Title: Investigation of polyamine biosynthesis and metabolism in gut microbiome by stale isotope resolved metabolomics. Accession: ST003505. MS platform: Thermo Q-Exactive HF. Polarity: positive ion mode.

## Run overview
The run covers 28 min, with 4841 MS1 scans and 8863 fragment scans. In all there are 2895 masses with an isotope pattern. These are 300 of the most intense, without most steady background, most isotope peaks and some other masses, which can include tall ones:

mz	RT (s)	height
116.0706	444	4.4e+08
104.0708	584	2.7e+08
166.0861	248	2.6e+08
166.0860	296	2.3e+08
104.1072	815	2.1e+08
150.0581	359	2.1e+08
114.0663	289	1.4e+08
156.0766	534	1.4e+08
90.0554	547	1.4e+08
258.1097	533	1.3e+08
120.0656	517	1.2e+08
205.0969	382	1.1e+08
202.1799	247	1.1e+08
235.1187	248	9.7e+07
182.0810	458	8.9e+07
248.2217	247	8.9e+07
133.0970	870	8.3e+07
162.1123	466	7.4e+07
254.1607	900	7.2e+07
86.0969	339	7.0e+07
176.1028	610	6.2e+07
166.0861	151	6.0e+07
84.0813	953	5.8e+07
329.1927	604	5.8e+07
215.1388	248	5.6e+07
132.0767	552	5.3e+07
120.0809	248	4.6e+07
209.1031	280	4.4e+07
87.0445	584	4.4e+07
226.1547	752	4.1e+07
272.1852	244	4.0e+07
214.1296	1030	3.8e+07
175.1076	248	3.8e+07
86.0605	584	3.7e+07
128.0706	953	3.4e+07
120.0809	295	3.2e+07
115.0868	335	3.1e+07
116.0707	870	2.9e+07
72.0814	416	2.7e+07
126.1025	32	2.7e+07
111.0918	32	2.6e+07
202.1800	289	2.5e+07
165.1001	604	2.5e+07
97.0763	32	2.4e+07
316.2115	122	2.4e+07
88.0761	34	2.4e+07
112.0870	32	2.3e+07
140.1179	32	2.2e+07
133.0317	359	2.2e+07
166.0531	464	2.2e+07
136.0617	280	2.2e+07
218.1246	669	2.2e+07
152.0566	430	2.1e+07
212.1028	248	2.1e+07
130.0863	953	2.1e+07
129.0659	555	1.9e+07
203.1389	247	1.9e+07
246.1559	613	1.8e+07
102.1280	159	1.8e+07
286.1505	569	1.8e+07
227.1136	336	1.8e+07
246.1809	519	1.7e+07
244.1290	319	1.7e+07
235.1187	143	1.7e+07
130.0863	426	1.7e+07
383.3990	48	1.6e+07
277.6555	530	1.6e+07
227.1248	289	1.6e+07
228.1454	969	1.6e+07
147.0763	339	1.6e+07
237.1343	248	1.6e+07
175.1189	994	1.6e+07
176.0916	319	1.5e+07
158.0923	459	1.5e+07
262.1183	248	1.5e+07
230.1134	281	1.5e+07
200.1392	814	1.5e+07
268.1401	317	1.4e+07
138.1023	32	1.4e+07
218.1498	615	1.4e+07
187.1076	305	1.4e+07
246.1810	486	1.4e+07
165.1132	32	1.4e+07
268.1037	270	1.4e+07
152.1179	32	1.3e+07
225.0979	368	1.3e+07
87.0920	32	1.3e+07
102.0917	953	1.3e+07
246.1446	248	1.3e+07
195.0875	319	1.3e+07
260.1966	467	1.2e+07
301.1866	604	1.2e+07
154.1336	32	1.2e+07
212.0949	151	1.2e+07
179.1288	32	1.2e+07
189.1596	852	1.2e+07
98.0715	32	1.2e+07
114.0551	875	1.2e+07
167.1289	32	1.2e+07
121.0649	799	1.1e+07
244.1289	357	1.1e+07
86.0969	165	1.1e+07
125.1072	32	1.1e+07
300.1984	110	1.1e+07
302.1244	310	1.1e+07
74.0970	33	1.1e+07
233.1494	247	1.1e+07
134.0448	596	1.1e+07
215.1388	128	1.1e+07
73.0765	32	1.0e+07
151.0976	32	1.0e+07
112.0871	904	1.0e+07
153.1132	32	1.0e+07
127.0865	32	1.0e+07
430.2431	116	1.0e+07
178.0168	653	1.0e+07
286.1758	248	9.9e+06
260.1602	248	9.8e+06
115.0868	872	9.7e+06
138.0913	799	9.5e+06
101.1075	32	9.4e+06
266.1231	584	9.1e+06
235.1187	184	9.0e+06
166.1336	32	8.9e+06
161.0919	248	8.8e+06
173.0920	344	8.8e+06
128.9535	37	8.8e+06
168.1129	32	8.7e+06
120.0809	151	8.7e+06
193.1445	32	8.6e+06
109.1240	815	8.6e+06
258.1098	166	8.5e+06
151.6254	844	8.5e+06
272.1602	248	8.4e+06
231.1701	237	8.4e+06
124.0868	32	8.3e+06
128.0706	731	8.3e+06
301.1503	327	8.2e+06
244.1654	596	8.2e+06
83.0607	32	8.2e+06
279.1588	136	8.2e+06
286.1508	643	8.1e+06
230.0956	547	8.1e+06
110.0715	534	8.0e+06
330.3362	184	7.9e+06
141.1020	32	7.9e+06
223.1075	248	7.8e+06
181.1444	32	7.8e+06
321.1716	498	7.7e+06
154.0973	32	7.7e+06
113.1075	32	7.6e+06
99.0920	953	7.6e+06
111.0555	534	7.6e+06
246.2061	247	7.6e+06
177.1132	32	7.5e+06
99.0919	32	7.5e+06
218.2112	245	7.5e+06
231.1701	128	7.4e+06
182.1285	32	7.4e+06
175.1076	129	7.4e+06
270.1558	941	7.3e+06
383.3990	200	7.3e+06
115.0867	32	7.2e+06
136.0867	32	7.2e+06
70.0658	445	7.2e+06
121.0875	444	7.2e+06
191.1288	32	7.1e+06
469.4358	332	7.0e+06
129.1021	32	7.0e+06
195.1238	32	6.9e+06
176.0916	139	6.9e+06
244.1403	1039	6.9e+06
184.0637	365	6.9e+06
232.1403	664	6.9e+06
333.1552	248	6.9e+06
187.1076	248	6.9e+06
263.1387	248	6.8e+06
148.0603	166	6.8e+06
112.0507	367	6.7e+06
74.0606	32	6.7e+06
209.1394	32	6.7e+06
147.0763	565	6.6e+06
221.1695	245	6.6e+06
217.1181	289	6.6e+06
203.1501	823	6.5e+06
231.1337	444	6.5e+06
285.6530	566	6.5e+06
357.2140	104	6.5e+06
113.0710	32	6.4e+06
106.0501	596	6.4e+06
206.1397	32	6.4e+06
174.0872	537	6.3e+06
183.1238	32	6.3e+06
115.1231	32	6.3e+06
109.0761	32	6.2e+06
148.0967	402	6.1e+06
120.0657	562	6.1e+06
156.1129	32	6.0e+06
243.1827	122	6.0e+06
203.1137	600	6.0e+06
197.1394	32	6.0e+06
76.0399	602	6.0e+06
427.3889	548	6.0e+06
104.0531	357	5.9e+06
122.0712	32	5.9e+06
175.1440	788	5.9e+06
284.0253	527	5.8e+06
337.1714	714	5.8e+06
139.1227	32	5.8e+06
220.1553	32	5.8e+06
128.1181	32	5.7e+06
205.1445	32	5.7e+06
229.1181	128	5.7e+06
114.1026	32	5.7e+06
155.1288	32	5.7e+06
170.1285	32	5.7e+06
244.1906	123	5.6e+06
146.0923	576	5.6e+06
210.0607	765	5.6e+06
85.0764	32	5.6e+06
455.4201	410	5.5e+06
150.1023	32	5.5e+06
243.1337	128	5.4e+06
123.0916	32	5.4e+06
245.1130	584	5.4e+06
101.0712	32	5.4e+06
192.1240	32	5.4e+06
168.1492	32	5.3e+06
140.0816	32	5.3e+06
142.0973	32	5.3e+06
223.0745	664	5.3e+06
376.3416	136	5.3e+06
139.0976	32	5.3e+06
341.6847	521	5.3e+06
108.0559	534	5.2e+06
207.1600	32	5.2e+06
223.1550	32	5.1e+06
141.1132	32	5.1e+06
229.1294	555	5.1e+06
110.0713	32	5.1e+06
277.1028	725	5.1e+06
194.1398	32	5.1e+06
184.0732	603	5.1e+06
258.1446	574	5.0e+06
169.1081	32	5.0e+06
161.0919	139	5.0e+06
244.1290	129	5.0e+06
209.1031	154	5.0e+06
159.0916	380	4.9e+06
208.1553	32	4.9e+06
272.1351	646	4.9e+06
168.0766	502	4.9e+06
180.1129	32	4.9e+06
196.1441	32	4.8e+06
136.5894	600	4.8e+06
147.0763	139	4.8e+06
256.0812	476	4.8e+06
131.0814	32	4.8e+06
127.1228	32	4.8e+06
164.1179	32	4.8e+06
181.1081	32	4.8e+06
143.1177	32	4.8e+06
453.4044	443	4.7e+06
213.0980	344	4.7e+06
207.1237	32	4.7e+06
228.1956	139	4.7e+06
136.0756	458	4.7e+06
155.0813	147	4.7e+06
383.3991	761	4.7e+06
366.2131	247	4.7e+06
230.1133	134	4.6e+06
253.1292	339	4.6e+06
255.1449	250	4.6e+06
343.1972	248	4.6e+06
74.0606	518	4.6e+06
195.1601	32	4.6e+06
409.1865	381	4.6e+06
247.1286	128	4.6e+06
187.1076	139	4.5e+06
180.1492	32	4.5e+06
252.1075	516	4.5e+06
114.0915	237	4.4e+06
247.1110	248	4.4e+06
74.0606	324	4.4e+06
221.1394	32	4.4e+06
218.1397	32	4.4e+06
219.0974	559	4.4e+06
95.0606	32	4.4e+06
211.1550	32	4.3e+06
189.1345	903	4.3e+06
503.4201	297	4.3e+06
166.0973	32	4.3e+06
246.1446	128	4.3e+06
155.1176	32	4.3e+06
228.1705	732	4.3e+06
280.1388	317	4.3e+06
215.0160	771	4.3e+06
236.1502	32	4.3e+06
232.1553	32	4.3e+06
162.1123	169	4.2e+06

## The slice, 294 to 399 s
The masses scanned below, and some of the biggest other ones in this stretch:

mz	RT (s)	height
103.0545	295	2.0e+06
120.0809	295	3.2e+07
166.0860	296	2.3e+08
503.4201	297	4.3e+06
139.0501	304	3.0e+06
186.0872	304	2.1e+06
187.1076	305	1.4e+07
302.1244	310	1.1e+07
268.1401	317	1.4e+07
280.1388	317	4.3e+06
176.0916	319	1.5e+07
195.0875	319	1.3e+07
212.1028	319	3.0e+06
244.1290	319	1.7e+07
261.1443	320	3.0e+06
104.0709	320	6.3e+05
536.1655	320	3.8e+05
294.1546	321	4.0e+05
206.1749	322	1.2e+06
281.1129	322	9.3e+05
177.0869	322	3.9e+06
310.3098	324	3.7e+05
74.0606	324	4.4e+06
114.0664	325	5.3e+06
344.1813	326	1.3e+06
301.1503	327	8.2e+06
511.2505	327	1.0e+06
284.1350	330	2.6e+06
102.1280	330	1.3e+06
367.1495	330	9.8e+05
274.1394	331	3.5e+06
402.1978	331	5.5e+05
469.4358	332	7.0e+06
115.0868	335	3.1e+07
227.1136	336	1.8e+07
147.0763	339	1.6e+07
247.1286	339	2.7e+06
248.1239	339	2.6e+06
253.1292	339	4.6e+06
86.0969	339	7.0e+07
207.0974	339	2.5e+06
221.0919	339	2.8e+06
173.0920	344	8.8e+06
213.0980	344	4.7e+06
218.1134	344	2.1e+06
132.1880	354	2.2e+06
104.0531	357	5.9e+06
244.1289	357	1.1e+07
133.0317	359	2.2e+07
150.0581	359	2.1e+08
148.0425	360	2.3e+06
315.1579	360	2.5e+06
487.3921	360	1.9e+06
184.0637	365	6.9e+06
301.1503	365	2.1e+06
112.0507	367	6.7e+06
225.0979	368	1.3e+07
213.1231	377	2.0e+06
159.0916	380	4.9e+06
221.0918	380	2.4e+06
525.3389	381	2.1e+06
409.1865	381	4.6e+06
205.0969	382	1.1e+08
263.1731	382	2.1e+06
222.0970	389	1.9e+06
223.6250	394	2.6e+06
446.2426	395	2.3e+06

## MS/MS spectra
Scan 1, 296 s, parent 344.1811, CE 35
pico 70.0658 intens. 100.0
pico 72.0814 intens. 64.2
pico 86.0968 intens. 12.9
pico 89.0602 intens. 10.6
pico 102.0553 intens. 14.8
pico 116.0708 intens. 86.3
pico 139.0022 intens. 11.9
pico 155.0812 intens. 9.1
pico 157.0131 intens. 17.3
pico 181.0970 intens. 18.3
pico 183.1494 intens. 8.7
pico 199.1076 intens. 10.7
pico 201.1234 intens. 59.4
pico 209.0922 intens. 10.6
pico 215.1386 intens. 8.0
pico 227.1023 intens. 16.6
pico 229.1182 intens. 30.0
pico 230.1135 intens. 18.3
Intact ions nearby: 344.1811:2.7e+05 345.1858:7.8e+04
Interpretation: Ion C15H26N3O6+, likely [M+H]+ of C15H25N3O6; structure open. Estimated probability 0.98. Likely class: Carboxylic acids and derivatives.
Candidates for C15H25N3O6 [M+H]+, with the chance of each:
  7% CC(C)C(NC(=O)C(N)C(C)C(=O)O)C(=O)N1CCCC1C(=O)O (in silico)
  3% Glu-Val-Pro, CC(C)C(NC(=O)C(N)CCC(=O)O)C(=O)N1CCCC1C(=O)O
  90% not listed
Fragment ions:
  230.1135 C9H16N3O4+
  229.1182 C10H17N2O4+
  227.1023 C10H15N2O4+
  215.1386 C10H19N2O3+
  209.0922 C10H13N2O3+
  201.1234 C9H17N2O3+
  199.1076 C9H15N2O3+
  183.1494 C10H19N2O+
  181.0970 C9H13N2O2+
  157.0131 C6H5O5+
  155.0812 C7H11N2O2+
  116.0708 C5H10NO2+
  102.0553 C4H8NO2+
  89.0602 C4H9O2+
  86.0968 C5H12N+
  72.0814 C4H10N+
  70.0658 C4H8N+

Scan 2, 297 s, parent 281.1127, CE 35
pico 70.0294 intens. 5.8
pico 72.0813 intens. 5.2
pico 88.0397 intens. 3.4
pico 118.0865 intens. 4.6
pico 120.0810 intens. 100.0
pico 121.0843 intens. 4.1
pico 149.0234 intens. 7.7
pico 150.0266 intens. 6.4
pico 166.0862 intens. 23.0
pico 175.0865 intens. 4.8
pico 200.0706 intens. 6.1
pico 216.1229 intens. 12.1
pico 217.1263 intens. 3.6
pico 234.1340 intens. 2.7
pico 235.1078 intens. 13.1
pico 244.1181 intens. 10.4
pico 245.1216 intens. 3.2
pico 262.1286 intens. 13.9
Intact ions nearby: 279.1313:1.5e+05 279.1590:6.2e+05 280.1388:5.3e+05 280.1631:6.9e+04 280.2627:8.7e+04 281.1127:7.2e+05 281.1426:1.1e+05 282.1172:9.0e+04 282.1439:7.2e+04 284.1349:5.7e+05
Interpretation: Tentative: Asp-Phe (C13H16N2O5, [M+H]+), NC(CC(=O)O)C(O)=NC(Cc1ccccc1)C(=O)O, or a close isomer. (Carboxylic acids and derivatives).
Fragment ions:
  235.1078 C12H15N2O3+ (loss of CH2O2)
  200.0706 C12H10NO2+
  175.0865 C10H11N2O+
  166.0862 C9H12NO2+
  120.0810 C8H10N+
  88.0397 C3H6NO2+
  70.0294 C3H4NO+

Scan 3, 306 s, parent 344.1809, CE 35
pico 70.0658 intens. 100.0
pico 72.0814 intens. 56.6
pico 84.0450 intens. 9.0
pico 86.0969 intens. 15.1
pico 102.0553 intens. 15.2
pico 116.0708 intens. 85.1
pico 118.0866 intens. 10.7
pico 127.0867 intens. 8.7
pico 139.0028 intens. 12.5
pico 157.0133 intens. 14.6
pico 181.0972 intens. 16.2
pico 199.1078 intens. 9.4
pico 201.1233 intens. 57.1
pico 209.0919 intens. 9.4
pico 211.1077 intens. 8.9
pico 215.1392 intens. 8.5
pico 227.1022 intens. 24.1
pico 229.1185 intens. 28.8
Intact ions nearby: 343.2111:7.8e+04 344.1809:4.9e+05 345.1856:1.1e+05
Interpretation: Ion C15H26N3O6+, likely [M+H]+ of C15H25N3O6; structure open. Estimated probability 0.96. Likely class: Carboxylic acids and derivatives.
Candidates for C15H25N3O6 [M+H]+, with the chance of each:
  28% Val-Glu-Pro, CC(C)C(N)C(=O)NC(CCC(=O)O)C(=O)N1CCCC1C(=O)O
  11% Glu-Val-Pro, CC(C)C(NC(=O)C(N)CCC(=O)O)C(=O)N1CCCC1C(=O)O
  61% not listed
Fragment ions:
  229.1185 C10H17N2O4+
  227.1022 C10H15N2O4+
  215.1392 C10H19N2O3+
  211.1077 C10H15N2O3+
  209.0919 C10H13N2O3+
  201.1233 C9H17N2O3+
  199.1078 C9H15N2O3+
  181.0972 C9H13N2O2+
  157.0133 C6H5O5+
  127.0867 C6H11N2O+
  118.0866 C5H12NO2+
  116.0708 C5H10NO2+
  102.0553 C4H8NO2+
  86.0969 C5H12N+
  84.0450 C4H6NO+
  72.0814 C4H10N+
  70.0658 C4H8N+

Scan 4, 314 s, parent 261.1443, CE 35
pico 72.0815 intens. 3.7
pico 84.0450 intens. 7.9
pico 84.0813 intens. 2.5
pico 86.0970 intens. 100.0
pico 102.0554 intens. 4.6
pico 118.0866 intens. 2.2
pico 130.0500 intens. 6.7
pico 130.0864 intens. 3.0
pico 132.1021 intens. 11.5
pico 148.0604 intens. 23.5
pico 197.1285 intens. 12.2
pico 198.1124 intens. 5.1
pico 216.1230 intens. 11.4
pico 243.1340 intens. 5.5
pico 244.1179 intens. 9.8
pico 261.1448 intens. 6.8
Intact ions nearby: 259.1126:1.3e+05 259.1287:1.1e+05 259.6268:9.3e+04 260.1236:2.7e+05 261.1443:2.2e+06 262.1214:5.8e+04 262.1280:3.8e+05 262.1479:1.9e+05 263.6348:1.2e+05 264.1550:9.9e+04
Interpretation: Level 3: C11H20N2O5 | [M+H]+ | Leu-Glu or isomer | CC(C)CC(N)C(=O)NC(CCC(=O)O)C(=O)O Could also be Isoleucylglutamate (CCC(C)C(N)C(=O)NC(CCC(=O)O)C(=O)O). (Organic acids and derivatives / Carboxylic acids and derivatives).
Fragment ions:
  261.1448 C11H21N2O5+ (precursor)
  243.1340 C11H19N2O4+ (loss of H2O)
  148.0604 C5H10NO4+
  130.0864 C6H12NO2+
  130.0500 C5H8NO3+
  118.0866 C5H12NO2+
  102.0554 C4H8NO2+
  86.0970 C5H12N+
  84.0813 C5H10N+
  84.0450 C4H6NO+
  72.0815 C4H10N+

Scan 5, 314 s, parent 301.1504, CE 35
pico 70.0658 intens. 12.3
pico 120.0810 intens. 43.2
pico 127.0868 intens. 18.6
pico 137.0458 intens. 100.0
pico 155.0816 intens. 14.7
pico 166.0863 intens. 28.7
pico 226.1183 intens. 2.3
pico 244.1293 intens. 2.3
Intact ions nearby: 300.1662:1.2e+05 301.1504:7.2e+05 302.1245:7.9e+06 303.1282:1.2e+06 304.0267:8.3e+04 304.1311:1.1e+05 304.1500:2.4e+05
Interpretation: Ion C12H21N4O5+, likely [M+H]+ of C12H20N4O5; structure open. Estimated probability 0.98. Likely class: Polypeptides.
Candidates for C12H20N4O5 [M+H]+, with the chance of each:
  15% CC(NC(=O)C1CCCN1C(=O)CN)C(=O)NCC(=O)O (in silico)
  85% not listed
Fragment ions:
  166.0863 C9H12NO2+
  155.0816 C7H11N2O2+
  137.0458 C5H5N4O+
  127.0868 C6H11N2O+
  120.0810 C8H10N+
  70.0658 C4H8N+

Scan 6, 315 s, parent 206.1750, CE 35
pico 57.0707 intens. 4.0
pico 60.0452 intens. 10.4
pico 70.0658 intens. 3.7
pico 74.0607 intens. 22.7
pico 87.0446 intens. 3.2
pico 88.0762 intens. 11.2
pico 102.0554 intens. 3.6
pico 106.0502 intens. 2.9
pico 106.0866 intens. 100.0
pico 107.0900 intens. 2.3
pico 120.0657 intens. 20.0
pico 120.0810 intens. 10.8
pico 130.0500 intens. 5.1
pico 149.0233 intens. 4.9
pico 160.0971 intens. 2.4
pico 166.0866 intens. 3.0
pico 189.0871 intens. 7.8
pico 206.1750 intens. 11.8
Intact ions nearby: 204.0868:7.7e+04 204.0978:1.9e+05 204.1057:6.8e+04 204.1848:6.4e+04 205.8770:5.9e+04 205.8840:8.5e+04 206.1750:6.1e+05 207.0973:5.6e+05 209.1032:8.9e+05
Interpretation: Ion C10H24NO3+, likely [M+H]+ of C10H23NO3; structure open. Estimated probability 0.71.
Candidates for C10H23NO3 [M+H]+, with the chance of each:
  18% 1-[bis(2-hydroxyethyl)amino]hexan-1-ol, CCCCCC(O)N(CCO)CCO
  17% 2-[bis(2-hydroxyethyl)amino]-2-ethylbutan-1-ol, CCC(CC)(CO)N(CCO)CCO
  65% not listed
Fragment ions:
  206.1750 C10H24NO3+ (precursor)
  120.0657 C4H10NO3+ (loss of C6H14)
  106.0866 C4H12NO2+
  88.0762 C4H10NO+
  74.0607 C3H8NO+
  60.0452 C2H6NO+
  57.0707 C4H9+

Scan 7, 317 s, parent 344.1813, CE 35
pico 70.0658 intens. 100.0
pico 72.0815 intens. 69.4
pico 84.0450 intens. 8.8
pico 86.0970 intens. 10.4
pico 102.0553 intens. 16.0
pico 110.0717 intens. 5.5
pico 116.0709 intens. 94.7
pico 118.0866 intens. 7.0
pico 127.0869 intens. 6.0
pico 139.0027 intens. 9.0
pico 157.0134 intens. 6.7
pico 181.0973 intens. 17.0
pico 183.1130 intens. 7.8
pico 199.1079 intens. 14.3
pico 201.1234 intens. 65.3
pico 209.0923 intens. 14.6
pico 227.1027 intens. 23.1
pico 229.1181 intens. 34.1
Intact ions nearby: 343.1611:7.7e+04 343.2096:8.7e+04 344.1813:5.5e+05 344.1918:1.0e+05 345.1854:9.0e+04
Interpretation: Ion C15H26N3O6+, likely [M+H]+ of C15H25N3O6; structure open. Estimated probability 0.97. Likely class: Carboxylic acids and derivatives.
Candidates for C15H25N3O6 [M+H]+, with the chance of each:
  28% Val-Glu-Pro, CC(C)C(N)C(=O)NC(CCC(=O)O)C(=O)N1CCCC1C(=O)O
  11% Glu-Val-Pro, CC(C)C(NC(=O)C(N)CCC(=O)O)C(=O)N1CCCC1C(=O)O
  61% not listed
Fragment ions:
  229.1181 C10H17N2O4+
  227.1027 C10H15N2O4+
  209.0923 C10H13N2O3+
  201.1234 C9H17N2O3+
  199.1079 C9H15N2O3+
  183.1130 C9H15N2O2+
  181.0973 C9H13N2O2+
  157.0134 C6H5O5+
  127.0869 C6H11N2O+
  118.0866 C5H12NO2+
  116.0709 C5H10NO2+
  110.0717 C5H8N3+
  102.0553 C4H8NO2+
  86.0970 C5H12N+
  84.0450 C4H6NO+
  72.0815 C4H10N+
  70.0658 C4H8N+

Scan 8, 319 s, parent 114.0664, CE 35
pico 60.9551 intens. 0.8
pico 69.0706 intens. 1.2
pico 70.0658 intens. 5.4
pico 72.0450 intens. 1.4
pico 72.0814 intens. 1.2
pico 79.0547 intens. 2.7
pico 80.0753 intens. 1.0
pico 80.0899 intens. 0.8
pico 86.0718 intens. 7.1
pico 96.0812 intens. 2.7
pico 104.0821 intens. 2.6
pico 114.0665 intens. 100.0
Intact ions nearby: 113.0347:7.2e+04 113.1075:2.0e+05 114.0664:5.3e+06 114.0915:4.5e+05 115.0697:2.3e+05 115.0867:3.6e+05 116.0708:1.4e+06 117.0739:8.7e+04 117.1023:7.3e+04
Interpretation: The ion is C4H8N3O+.

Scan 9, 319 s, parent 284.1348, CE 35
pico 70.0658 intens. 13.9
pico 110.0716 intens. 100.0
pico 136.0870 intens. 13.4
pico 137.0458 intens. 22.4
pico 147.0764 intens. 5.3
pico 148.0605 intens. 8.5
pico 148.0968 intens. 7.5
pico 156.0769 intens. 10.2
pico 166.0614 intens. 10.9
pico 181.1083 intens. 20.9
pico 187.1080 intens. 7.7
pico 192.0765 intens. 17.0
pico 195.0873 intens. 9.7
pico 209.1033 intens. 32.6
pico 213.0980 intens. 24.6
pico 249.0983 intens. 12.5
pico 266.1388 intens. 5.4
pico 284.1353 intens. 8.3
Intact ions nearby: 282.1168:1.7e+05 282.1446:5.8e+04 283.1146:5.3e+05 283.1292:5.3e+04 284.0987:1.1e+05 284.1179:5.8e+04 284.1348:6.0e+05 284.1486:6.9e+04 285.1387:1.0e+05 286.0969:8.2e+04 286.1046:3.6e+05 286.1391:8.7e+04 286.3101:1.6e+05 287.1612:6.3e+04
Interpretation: [M+H]+ of C11H17N5O4; a weak lead is CC(N)C(=O)NC(Cc1cnc[nH]1)C(=O)NCC(=O)O or something close to it. Estimated probability 0.61. Likely class: Polypeptides.
Fragment ions:
  284.1353 C11H18N5O4+ (precursor)
  249.0983 C11H13N4O3+ (loss of H2O + NH3)
  213.0980 C8H13N4O3+ (loss of C3H5NO)
  209.1033 C9H13N4O2+ (loss of C2H5NO2)
  195.0873 C8H11N4O2+ (loss of C3H7NO2)
  192.0765 C9H10N3O2+ (loss of C2H8N2O2)
  187.1080 C8H15N2O3+ (loss of C3H3N3O)
  181.1083 C8H13N4O+
  166.0614 C7H8N3O2+
  156.0769 C6H10N3O2+
  148.0968 C6H14NO3+
  148.0605 C5H10NO4+
  147.0764 C5H11N2O3+
  137.0458 C5H5N4O+
  136.0870 C7H10N3+
  110.0716 C5H8N3+
  70.0658 C4H8N+

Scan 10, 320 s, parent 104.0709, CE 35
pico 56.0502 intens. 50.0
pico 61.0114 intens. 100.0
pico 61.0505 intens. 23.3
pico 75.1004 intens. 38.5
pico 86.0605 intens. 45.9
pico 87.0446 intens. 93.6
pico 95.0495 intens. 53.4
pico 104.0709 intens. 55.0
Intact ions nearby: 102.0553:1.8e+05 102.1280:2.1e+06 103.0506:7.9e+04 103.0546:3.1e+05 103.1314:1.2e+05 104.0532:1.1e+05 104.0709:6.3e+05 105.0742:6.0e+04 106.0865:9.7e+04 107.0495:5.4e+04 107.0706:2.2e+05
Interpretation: Ion C4H10NO2+, likely [M+H]+ of C4H9NO2; structure open.

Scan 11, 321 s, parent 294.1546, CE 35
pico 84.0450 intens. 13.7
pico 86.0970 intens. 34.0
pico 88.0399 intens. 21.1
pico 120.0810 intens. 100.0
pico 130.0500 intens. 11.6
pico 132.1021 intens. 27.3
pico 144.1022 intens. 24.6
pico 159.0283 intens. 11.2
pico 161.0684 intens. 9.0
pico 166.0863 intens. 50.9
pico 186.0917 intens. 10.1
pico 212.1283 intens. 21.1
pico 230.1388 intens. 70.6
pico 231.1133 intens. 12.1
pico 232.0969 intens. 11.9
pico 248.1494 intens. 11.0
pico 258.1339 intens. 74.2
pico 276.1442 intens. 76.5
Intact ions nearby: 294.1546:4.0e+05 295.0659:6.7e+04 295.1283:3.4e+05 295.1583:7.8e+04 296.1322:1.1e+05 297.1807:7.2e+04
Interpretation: Ion C12H24NO7+, likely [M+H]+ of C12H23NO7; structure open. Estimated probability 0.90. Likely class: Carboxylic acids and derivatives.
Fragment ions:
  276.1442 C12H22NO6+ (loss of H2O)
  258.1339 C12H20NO5+ (loss of 2 H2O)
  248.1494 C11H22NO5+ (loss of CH2O2)
  230.1388 C11H20NO4+ (loss of CH2O2 + H2O)
  212.1283 C11H18NO3+
  166.0863 C9H12NO2+
  159.0283 C6H7O5+
  144.1022 C7H14NO2+
  132.1021 C6H14NO2+
  130.0500 C5H8NO3+
  120.0810 C8H10N+
  88.0399 C3H6NO2+
  86.0970 C5H12N+
  84.0450 C4H6NO+

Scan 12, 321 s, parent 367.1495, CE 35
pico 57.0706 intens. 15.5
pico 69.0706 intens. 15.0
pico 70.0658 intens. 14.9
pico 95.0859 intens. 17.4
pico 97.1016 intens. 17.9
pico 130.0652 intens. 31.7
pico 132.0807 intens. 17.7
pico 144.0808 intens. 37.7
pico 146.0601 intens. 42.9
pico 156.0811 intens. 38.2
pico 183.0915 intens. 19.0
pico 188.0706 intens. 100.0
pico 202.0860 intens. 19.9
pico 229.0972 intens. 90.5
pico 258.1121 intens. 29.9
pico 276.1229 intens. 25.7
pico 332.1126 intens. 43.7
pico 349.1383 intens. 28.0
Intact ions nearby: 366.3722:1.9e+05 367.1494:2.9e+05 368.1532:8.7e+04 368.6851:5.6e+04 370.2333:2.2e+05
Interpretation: Likely 1-beta-D-Glucopyranosyl-L-tryptophan, NC(Cc1cn(C2OC(CO)C(O)C(O)C2O)c2ccccc12)C(=O)O or a close isomer (C17H22N2O7, [M+H]+). Estimated probability 0.82.
Fragment ions:
  332.1126 C17H18NO6+ (loss of H2O + NH3)
  276.1229 C15H18NO4+ (loss of C2H5NO3)
  258.1121 C15H16NO3+
  229.0972 C13H13N2O2+
  202.0860 C12H12NO2+
  188.0706 C11H10NO2+
  183.0915 C12H11N2+
  156.0811 C11H10N+
  146.0601 C9H8NO+
  144.0808 C10H10N+
  132.0807 C9H10N+
  130.0652 C9H8N+
  97.1016 C7H13+
  95.0859 C7H11+
  70.0658 C4H8N+
  69.0706 C5H9+
  57.0706 C4H9+

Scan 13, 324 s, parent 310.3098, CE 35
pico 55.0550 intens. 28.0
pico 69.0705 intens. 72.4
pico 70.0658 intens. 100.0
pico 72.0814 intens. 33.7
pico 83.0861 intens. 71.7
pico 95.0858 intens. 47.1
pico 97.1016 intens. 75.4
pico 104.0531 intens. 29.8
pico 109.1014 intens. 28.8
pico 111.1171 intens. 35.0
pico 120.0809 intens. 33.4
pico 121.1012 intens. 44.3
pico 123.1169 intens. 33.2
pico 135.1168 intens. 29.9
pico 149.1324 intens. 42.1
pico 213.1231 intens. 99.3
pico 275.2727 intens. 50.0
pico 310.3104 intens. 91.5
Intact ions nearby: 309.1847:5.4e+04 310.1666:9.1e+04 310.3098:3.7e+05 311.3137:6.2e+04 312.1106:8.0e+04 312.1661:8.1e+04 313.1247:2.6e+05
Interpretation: Tentative composition C20H40NO+. Estimated probability 0.77.
Fragment ions:
  310.3104 C20H40NO+ (precursor)
  149.1324 C11H17+
  135.1168 C10H15+
  123.1169 C9H15+
  121.1012 C9H13+
  111.1171 C8H15+
  109.1014 C8H13+
  97.1016 C7H13+
  95.0858 C7H11+
  83.0861 C6H11+
  72.0814 C4H10N+
  70.0658 C4H8N+
  69.0705 C5H9+
  55.0550 C4H7+

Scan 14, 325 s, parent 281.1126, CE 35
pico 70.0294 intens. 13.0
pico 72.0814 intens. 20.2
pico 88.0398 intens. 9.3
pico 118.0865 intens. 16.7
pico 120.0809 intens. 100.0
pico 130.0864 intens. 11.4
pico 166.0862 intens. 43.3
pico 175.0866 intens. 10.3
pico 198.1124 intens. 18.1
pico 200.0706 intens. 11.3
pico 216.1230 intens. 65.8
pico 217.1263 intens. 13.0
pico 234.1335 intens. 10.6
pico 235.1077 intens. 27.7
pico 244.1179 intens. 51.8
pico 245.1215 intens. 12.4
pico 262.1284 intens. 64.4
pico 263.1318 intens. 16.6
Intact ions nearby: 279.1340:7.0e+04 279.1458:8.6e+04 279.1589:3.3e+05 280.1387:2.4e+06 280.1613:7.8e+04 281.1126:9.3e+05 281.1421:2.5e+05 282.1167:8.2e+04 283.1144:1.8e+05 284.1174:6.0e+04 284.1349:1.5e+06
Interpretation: Likely Asp-Phe, NC(CC(=O)O)C(=O)NC(Cc1ccccc1)C(=O)O or a close isomer (C13H16N2O5, [M+H]+). Estimated probability 0.83.
Candidates for C13H16N2O5 [M+H]+, with the chance of each:
  49% Asp-Phe, NC(CC(=O)O)C(=O)NC(Cc1ccccc1)C(=O)O
  51% not listed
Fragment ions:
  235.1077 C12H15N2O3+ (loss of CH2O2)
  200.0706 C12H10NO2+
  198.1124 C10H16NO3+ (loss of C3HNO2)
  175.0866 C10H11N2O+
  166.0862 C9H12NO2+
  130.0864 C6H12NO2+
  120.0809 C8H10N+
  118.0865 C5H12NO2+
  88.0398 C3H6NO2+
  72.0814 C4H10N+
  70.0294 C3H4NO+

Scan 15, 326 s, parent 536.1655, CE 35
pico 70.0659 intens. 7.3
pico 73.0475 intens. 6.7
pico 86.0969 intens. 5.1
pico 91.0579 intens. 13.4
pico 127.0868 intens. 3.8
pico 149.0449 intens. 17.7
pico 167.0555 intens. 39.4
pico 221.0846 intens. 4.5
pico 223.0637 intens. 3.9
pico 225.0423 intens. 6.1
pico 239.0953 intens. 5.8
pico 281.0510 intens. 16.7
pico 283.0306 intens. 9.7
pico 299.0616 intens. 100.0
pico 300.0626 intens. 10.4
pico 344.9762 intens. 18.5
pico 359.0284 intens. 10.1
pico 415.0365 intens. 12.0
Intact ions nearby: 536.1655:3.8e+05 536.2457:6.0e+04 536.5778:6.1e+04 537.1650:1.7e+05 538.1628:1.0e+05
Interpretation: Fragments with one fitting formula: 149.0449 C5H9O5+, 86.0969 C5H12N+. Formula: undetermined. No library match.

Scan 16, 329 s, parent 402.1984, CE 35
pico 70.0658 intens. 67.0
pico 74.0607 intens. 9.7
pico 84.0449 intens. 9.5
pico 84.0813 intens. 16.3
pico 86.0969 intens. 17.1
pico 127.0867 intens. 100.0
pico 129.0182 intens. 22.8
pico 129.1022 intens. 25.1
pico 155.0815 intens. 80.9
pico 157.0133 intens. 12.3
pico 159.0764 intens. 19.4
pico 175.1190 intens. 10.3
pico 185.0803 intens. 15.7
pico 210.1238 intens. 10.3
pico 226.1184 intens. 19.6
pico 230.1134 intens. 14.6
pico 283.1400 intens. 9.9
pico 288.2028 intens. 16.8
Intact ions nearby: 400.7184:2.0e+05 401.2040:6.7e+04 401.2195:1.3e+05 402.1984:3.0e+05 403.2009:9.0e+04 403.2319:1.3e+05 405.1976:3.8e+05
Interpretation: Ion C16H28N5O7+, likely [M+H]+ of C16H27N5O7; structure open. Estimated probability 0.82. Likely class: Polypeptides.
Fragment ions:
  288.2028 C12H26N5O3+
  283.1400 C12H19N4O4+
  230.1134 C9H16N3O4+
  226.1184 C10H16N3O3+
  210.1238 C10H16N3O2+
  175.1190 C6H15N4O2+
  159.0764 C6H11N2O3+
  157.0133 C6H5O5+
  155.0815 C7H11N2O2+
  129.1022 C6H13N2O+
  129.0182 C5H5O4+
  127.0867 C6H11N2O+
  86.0969 C5H12N+
  84.0813 C5H10N+
  84.0449 C4H6NO+
  74.0607 C3H8NO+
  70.0658 C4H8N+

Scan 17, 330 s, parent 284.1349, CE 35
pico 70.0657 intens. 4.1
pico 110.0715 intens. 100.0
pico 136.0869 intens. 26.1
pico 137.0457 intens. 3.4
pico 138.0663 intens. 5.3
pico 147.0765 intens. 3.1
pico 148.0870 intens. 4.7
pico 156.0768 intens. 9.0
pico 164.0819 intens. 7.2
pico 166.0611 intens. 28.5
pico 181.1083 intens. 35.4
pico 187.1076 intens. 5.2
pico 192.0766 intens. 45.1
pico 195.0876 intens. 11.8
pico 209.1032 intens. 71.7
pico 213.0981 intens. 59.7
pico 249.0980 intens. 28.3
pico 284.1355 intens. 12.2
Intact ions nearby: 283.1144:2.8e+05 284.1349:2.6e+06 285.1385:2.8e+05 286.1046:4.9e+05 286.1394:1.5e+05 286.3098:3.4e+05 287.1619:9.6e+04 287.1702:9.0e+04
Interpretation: [M+H]+ of C11H17N5O4; a weak lead is CC(N)C(=O)NC(Cc1cnc[nH]1)C(=O)NCC(=O)O or something close to it. Estimated probability 0.63. Likely class: Polypeptides.
Fragment ions:
  284.1355 C11H18N5O4+ (precursor)
  249.0980 C11H13N4O3+ (loss of H2O + NH3)
  213.0981 C8H13N4O3+ (loss of C3H5NO)
  209.1032 C9H13N4O2+ (loss of C2H5NO2)
  195.0876 C8H11N4O2+ (loss of C3H7NO2)
  192.0766 C9H10N3O2+ (loss of C2H8N2O2)
  187.1076 C8H15N2O3+ (loss of C3H3N3O)
  181.1083 C8H13N4O+
  166.0611 C7H8N3O2+
  164.0819 C8H10N3O+
  156.0768 C6H10N3O2+
  148.0870 C8H10N3+
  138.0663 C6H8N3O+
  136.0869 C7H10N3+
  110.0715 C5H8N3+
  70.0657 C4H8N+

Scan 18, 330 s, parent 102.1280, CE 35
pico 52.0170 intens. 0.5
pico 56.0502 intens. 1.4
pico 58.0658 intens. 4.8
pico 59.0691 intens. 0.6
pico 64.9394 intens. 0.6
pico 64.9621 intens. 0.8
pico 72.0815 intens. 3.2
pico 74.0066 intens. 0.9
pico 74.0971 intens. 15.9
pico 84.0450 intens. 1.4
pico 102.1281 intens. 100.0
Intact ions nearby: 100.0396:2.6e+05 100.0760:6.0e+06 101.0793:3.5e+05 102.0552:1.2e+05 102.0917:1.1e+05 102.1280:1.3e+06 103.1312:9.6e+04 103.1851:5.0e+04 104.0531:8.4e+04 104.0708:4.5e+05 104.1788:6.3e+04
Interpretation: Ion C6H16N+, likely [M+H]+ of C6H15N; structure open. Estimated probability 0.90. Likely class: Organonitrogen compounds.
Candidates for C6H15N [M+H]+, with the chance of each:
  44% Triethylamine, CCN(CC)CC
  56% not listed
Fragment ions:
  102.1281 C6H16N+ (precursor)
  74.0971 C4H12N+ (loss of C2H4)
  72.0815 C4H10N+ (loss of C2H6)
  58.0658 C3H8N+ (loss of C3H8)

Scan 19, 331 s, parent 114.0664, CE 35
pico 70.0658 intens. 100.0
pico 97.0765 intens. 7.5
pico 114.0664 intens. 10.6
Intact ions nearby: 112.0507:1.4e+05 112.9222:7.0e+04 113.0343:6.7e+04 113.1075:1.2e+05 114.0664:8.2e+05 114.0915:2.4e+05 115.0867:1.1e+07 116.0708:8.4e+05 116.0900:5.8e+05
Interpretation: Ion C4H8N3O+, likely [M+H]+ of C4H7N3O; structure open.

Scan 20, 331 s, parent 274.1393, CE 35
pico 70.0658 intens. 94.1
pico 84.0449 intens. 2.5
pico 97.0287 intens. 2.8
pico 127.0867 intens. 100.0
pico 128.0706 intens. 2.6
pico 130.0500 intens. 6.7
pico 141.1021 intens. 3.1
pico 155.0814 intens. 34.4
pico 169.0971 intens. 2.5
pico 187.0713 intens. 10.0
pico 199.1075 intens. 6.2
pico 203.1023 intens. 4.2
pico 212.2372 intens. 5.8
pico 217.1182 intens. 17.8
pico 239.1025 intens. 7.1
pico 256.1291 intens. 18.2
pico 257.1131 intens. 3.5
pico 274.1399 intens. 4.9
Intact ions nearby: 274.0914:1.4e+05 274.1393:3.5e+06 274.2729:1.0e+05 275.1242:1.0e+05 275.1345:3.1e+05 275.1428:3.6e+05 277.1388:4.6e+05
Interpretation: [M+H]+ of C11H19N3O5; a weak lead is Gly-Pro-Thr, CC(O)C(NC(=O)C1CCCN1C(=O)CN)C(=O)O or something close to it. Estimated probability 0.51. Likely class: Polypeptides.
Candidates for C11H19N3O5 [M+H]+, with the chance of each:
  38% Gly-Pro-Thr, CC(O)C(NC(=O)C1CCCN1C(=O)CN)C(=O)O
  62% not listed
Fragment ions:
  274.1399 C11H20N3O5+ (precursor)
  256.1291 C11H18N3O4+ (loss of H2O)
  239.1025 C11H15N2O4+ (loss of H2O + NH3)
  217.1182 C9H17N2O4+ (loss of C2H3NO)
  203.1023 C8H15N2O4+ (loss of C3H5NO)
  199.1075 C9H15N2O3+ (loss of C2H5NO2)
  187.0713 C7H11N2O4+ (loss of C4H9NO)
  155.0814 C7H11N2O2+
  130.0500 C5H8NO3+
  127.0867 C6H11N2O+
  70.0658 C4H8N+

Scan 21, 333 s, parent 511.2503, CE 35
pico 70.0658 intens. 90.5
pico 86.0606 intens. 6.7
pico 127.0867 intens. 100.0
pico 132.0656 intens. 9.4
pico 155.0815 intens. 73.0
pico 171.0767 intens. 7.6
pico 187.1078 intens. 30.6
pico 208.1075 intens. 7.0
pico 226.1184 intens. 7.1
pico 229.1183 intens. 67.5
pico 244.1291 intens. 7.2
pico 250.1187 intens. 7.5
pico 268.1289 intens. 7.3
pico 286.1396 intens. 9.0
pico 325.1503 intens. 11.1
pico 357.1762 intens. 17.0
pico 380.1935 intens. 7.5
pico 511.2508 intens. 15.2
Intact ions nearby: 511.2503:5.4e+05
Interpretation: Ion C22H35N6O8+, likely [M+H]+ of C22H34N6O8; structure open. Estimated probability 0.98. Likely class: Polypeptides.
Candidates for C22H34N6O8 [M+H]+, with the chance of each:
  11% CC(NC(=O)C1CCCN1C(=O)CN)C(=O)NCC(=O)N1CCCC1C(=O)N1CC(O)CC1C(=O)O (in silico)
  89% not listed
Fragment ions:
  511.2508 C22H35N6O8+ (precursor)
  380.1935 C17H26N5O5+
  325.1503 C14H21N4O5+
  286.1396 C12H20N3O5+
  268.1289 C12H18N3O4+
  250.1187 C12H16N3O3+
  244.1291 C10H18N3O4+
  229.1183 C10H17N2O4+
  226.1184 C10H16N3O3+
  187.1078 C8H15N2O3+
  171.0767 C7H11N2O3+
  155.0815 C7H11N2O2+
  132.0656 C5H10NO3+
  127.0867 C6H11N2O+
  86.0606 C4H8NO+
  70.0658 C4H8N+

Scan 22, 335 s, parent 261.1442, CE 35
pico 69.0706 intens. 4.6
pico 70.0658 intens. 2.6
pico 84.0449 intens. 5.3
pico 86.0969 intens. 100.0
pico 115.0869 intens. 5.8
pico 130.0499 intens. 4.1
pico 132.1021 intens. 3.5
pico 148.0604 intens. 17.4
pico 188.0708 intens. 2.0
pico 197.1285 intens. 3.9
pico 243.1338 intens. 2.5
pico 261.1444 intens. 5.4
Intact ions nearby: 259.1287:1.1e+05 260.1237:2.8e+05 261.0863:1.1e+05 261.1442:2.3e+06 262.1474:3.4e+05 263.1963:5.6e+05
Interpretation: Level 3: C11H20N2O5 | [M+H]+ | Leu-Glu or isomer | CC(C)CC(N)C(=O)NC(CCC(=O)O)C(=O)O The spectrum does not separate it from Isoleucylglutamate (CCC(C)C(N)C(=O)NC(CCC(=O)O)C(=O)O). Compound class: Carboxylic acids and derivatives.
Fragment ions:
  261.1444 C11H21N2O5+ (precursor)
  243.1338 C11H19N2O4+ (loss of H2O)
  148.0604 C5H10NO4+
  130.0499 C5H8NO3+
  86.0969 C5H12N+
  84.0449 C4H6NO+
  70.0658 C4H8N+
  69.0706 C5H9+

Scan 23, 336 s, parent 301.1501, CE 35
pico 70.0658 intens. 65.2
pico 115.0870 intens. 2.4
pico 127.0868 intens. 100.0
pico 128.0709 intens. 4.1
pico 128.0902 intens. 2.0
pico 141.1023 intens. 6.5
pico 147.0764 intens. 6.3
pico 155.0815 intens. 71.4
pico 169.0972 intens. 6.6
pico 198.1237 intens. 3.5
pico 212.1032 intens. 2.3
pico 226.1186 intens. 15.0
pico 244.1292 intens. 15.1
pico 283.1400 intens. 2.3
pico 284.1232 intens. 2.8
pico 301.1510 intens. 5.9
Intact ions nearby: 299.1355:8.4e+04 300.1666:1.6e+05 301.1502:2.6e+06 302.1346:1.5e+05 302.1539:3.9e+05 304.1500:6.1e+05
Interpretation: Ion C12H21N4O5+, likely [M+H]+ of C12H20N4O5; structure open. Estimated probability 0.99. Likely class: Polypeptides.
Fragment ions:
  301.1510 C12H21N4O5+ (precursor)
  244.1292 C10H18N3O4+ (loss of C2H3NO)
  226.1186 C10H16N3O3+ (loss of C2H5NO2)
  169.0972 C8H13N2O2+
  155.0815 C7H11N2O2+
  147.0764 C5H11N2O3+
  141.1023 C7H13N2O+
  128.0709 C6H10NO2+
  127.0868 C6H11N2O+
  70.0658 C4H8N+

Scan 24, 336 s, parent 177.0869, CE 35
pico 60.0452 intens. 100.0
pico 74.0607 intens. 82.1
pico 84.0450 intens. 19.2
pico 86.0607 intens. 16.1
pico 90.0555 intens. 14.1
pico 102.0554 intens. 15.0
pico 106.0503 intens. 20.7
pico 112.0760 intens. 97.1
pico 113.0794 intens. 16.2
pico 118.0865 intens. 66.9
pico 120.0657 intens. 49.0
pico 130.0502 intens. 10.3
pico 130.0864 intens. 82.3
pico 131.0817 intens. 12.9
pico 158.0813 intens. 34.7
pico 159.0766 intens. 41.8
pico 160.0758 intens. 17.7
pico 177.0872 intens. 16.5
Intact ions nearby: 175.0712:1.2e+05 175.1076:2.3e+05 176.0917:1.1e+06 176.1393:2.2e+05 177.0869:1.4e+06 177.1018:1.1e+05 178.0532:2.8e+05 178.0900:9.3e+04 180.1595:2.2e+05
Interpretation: Ion C6H13N2O4+, likely [M+H]+ of C6H12N2O4; structure open. Estimated probability 0.98. Likely class: Carboxylic acids and derivatives.
Candidates for C6H12N2O4 [M+H]+, with the chance of each:
  21% H-ser-ala-oh, CC(NC(=O)C(N)CO)C(=O)O
  79% not listed
Fragment ions:
  177.0872 C6H13N2O4+ (precursor)
  159.0766 C6H11N2O3+ (loss of H2O)
  131.0817 C5H11N2O2+ (loss of CH2O2)
  130.0502 C5H8NO3+ (loss of CH5NO)
  120.0657 C4H10NO3+ (loss of C2H3NO)
  118.0865 C5H12NO2+ (loss of CHNO2)
  106.0503 C3H8NO3+ (loss of C3H5NO)
  102.0554 C4H8NO2+ (loss of C2H5NO2)
  90.0555 C3H8NO2+ (loss of C3H5NO2)
  86.0607 C4H8NO+ (loss of C2H5NO3)
  84.0450 C4H6NO+ (loss of C2H7NO3)
  74.0607 C3H8NO+
  60.0452 C2H6NO+

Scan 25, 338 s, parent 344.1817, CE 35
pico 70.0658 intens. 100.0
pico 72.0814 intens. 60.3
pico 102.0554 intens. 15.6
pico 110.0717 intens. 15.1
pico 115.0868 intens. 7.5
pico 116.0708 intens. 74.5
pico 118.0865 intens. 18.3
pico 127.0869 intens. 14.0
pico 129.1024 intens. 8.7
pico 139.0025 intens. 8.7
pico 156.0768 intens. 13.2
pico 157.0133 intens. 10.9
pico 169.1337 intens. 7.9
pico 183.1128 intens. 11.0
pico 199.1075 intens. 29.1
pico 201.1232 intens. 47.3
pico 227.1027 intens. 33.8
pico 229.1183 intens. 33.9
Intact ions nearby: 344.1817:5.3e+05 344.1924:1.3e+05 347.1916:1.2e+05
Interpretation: Ion C15H26N3O6+, likely [M+H]+ of C15H25N3O6; structure open. Estimated probability 0.94. Likely class: Carboxylic acids and derivatives.
Candidates for C15H25N3O6 [M+H]+, with the chance of each:
  27% Val-Glu-Pro, CC(C)C(N)C(=O)NC(CCC(=O)O)C(=O)N1CCCC1C(=O)O
  11% Glu-Val-Pro, CC(C)C(NC(=O)C(N)CCC(=O)O)C(=O)N1CCCC1C(=O)O
  62% not listed
Fragment ions:
  229.1183 C10H17N2O4+
  227.1027 C10H15N2O4+
  201.1232 C9H17N2O3+
  199.1075 C9H15N2O3+
  183.1128 C9H15N2O2+
  169.1337 C9H17N2O+
  157.0133 C6H5O5+
  156.0768 C6H10N3O2+
  129.1024 C6H13N2O+
  127.0869 C6H11N2O+
  118.0865 C5H12NO2+
  116.0708 C5H10NO2+
  115.0868 C5H11N2O+
  110.0717 C5H8N3+
  102.0554 C4H8NO2+
  72.0814 C4H10N+
  70.0658 C4H8N+

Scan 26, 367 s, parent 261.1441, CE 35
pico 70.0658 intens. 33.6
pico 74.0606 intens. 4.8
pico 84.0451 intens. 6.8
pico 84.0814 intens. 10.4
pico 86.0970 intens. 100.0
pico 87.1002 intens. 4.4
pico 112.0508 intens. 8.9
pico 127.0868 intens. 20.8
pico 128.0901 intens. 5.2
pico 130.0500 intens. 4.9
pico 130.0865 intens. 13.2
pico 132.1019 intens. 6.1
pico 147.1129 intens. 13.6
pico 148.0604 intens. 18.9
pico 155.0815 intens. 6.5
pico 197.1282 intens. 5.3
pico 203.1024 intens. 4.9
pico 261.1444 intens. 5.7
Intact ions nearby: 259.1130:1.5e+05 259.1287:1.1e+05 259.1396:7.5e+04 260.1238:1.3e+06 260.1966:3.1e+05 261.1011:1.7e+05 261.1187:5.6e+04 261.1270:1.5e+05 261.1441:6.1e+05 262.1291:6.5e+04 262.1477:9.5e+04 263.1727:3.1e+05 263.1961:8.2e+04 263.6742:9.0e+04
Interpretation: Ion C11H21N2O5+, likely [M+H]+ of C11H20N2O5; structure open. Estimated probability 0.99. Likely class: Carboxylic acids and derivatives.
Candidates for C11H20N2O5 [M+H]+, with the chance of each:
  7% Isoleucylglutamate, CCC(C)C(N)C(=O)NC(CCC(=O)O)C(=O)O
  6% Leu-Glu, CC(C)CC(N)C(=O)NC(CCC(=O)O)C(=O)O
  87% not listed
Fragment ions:
  261.1444 C11H21N2O5+ (precursor)
  203.1024 C8H15N2O4+ (loss of C3H6O)
  197.1282 C10H17N2O2+ (loss of CH2O2 + H2O)
  155.0815 C7H11N2O2+
  148.0604 C5H10NO4+
  147.1129 C6H15N2O2+
  132.1019 C6H14NO2+
  130.0865 C6H12NO2+
  130.0500 C5H8NO3+
  127.0868 C6H11N2O+
  86.0970 C5H12N+
  84.0814 C5H10N+
  84.0451 C4H6NO+
  74.0606 C3H8NO+
  70.0658 C4H8N+

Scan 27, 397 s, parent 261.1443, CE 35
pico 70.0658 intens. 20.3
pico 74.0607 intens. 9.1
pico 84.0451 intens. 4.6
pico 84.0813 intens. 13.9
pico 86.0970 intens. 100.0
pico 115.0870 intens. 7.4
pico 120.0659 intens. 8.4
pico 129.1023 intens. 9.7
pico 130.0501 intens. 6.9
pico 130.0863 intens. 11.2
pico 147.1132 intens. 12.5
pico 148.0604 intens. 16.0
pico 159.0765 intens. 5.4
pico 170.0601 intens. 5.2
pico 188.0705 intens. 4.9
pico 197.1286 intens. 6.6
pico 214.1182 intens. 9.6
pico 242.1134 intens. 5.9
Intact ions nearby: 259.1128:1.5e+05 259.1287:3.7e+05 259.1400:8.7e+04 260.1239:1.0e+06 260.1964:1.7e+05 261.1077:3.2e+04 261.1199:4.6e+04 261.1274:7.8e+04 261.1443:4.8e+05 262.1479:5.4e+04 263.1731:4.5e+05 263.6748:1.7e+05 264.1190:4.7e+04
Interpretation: Level 3: C11H20N2O5 | [M+H]+ | Leu-Glu or isomer | CC(C)CC(N)C(=O)NC(CCC(=O)O)C(=O)O. Belongs to Carboxylic acids and derivatives.
Fragment ions:
  148.0604 C5H10NO4+
  147.1132 C6H15N2O2+
  130.0863 C6H12NO2+
  130.0501 C5H8NO3+
  129.1023 C6H13N2O+
  86.0970 C5H12N+
  84.0813 C5H10N+
  84.0451 C4H6NO+
  70.0658 C4H8N+

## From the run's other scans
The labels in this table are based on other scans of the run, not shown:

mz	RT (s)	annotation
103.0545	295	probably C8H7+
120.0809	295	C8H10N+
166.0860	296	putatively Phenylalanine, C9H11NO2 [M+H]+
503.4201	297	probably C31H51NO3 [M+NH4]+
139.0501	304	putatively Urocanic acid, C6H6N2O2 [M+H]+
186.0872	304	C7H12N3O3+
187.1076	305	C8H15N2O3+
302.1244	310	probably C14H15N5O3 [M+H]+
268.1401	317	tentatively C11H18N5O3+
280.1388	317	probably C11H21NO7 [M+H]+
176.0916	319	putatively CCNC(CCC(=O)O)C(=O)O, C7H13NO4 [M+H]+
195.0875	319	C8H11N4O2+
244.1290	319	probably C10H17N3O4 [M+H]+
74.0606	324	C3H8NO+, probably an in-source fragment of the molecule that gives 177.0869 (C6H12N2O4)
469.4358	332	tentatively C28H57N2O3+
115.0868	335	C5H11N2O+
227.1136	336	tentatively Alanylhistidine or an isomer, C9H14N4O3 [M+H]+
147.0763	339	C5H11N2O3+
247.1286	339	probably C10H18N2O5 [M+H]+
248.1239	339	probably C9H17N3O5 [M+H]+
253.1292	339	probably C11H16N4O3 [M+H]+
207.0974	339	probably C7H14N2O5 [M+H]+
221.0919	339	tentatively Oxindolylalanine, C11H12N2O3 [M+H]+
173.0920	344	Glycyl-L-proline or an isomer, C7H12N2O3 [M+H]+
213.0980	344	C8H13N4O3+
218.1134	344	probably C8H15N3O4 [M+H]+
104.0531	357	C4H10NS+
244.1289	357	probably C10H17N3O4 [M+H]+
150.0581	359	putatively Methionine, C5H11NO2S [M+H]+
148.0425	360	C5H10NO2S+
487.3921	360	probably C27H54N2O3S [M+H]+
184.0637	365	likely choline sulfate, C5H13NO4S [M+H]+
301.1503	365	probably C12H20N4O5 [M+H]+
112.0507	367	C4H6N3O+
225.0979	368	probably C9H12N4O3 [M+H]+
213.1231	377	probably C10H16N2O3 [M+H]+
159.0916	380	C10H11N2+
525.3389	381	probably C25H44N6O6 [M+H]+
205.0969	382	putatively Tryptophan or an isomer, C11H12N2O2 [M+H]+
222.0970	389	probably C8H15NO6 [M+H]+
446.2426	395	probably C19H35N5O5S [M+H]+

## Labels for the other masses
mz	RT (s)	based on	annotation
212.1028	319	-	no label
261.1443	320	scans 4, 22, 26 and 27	tentatively Leu-Glu or an isomer, C11H20N2O5 [M+H]+
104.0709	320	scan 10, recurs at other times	probably C4H9NO2 [M+H]+ (perhaps background, or a peak's tail)
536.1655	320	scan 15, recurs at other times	no label (perhaps background, or a peak's tail)
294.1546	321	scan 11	probably C12H23NO7 [M+H]+
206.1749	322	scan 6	probably C10H23NO3 [M+H]+
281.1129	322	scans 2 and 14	likely Asp-Phe or an isomer, C13H16N2O5 [M+H]+
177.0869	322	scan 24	probably C6H12N2O4 [M+H]+
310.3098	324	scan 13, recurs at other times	tentatively C20H40NO+ (perhaps background, or a peak's tail)
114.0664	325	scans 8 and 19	probably C4H7N3O [M+H]+
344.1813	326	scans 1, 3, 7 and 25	probably C15H25N3O6 [M+H]+
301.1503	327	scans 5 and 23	probably C12H20N4O5 [M+H]+
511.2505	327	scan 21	probably C22H34N6O8 [M+H]+
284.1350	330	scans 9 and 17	tentatively CC(N)C(=O)NC(Cc1cnc[nH]1)C(=O)NCC(=O)O or an isomer, C11H17N5O4 [M+H]+
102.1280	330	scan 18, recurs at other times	probably C6H15N [M+H]+ (perhaps background, or a peak's tail)
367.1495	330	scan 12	likely 1-beta-D-Glucopyranosyl-L-tryptophan or an isomer, C17H22N2O7 [M+H]+
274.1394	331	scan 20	tentatively Gly-Pro-Thr or an isomer, C11H19N3O5 [M+H]+
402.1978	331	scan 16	probably C16H27N5O7 [M+H]+
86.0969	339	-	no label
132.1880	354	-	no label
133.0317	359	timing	probably [M+H-NH3]+ of the molecule that gives 150.0581 (putatively Methionine)
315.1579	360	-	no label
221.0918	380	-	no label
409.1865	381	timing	probably [2M+H]+ of the molecule that gives 205.0969 (putatively Tryptophan or an isomer)
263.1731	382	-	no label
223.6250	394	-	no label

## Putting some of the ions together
- At 322 s, 2 masses probably come from one molecule, C6H12N2O4: 177.0869 [M+H]+ and 74.0606 fragment.
- At 359 s, 2 masses probably come from one molecule, putatively Methionine (C5H11NO2S): 150.0581 [M+H]+ and 133.0317 [M+H-NH3]+.
- At 382 s, 2 masses probably come from one molecule, putatively Tryptophan or an isomer (C11H12N2O2): 205.0969 [M+H]+ and 409.1865 [2M+H]+.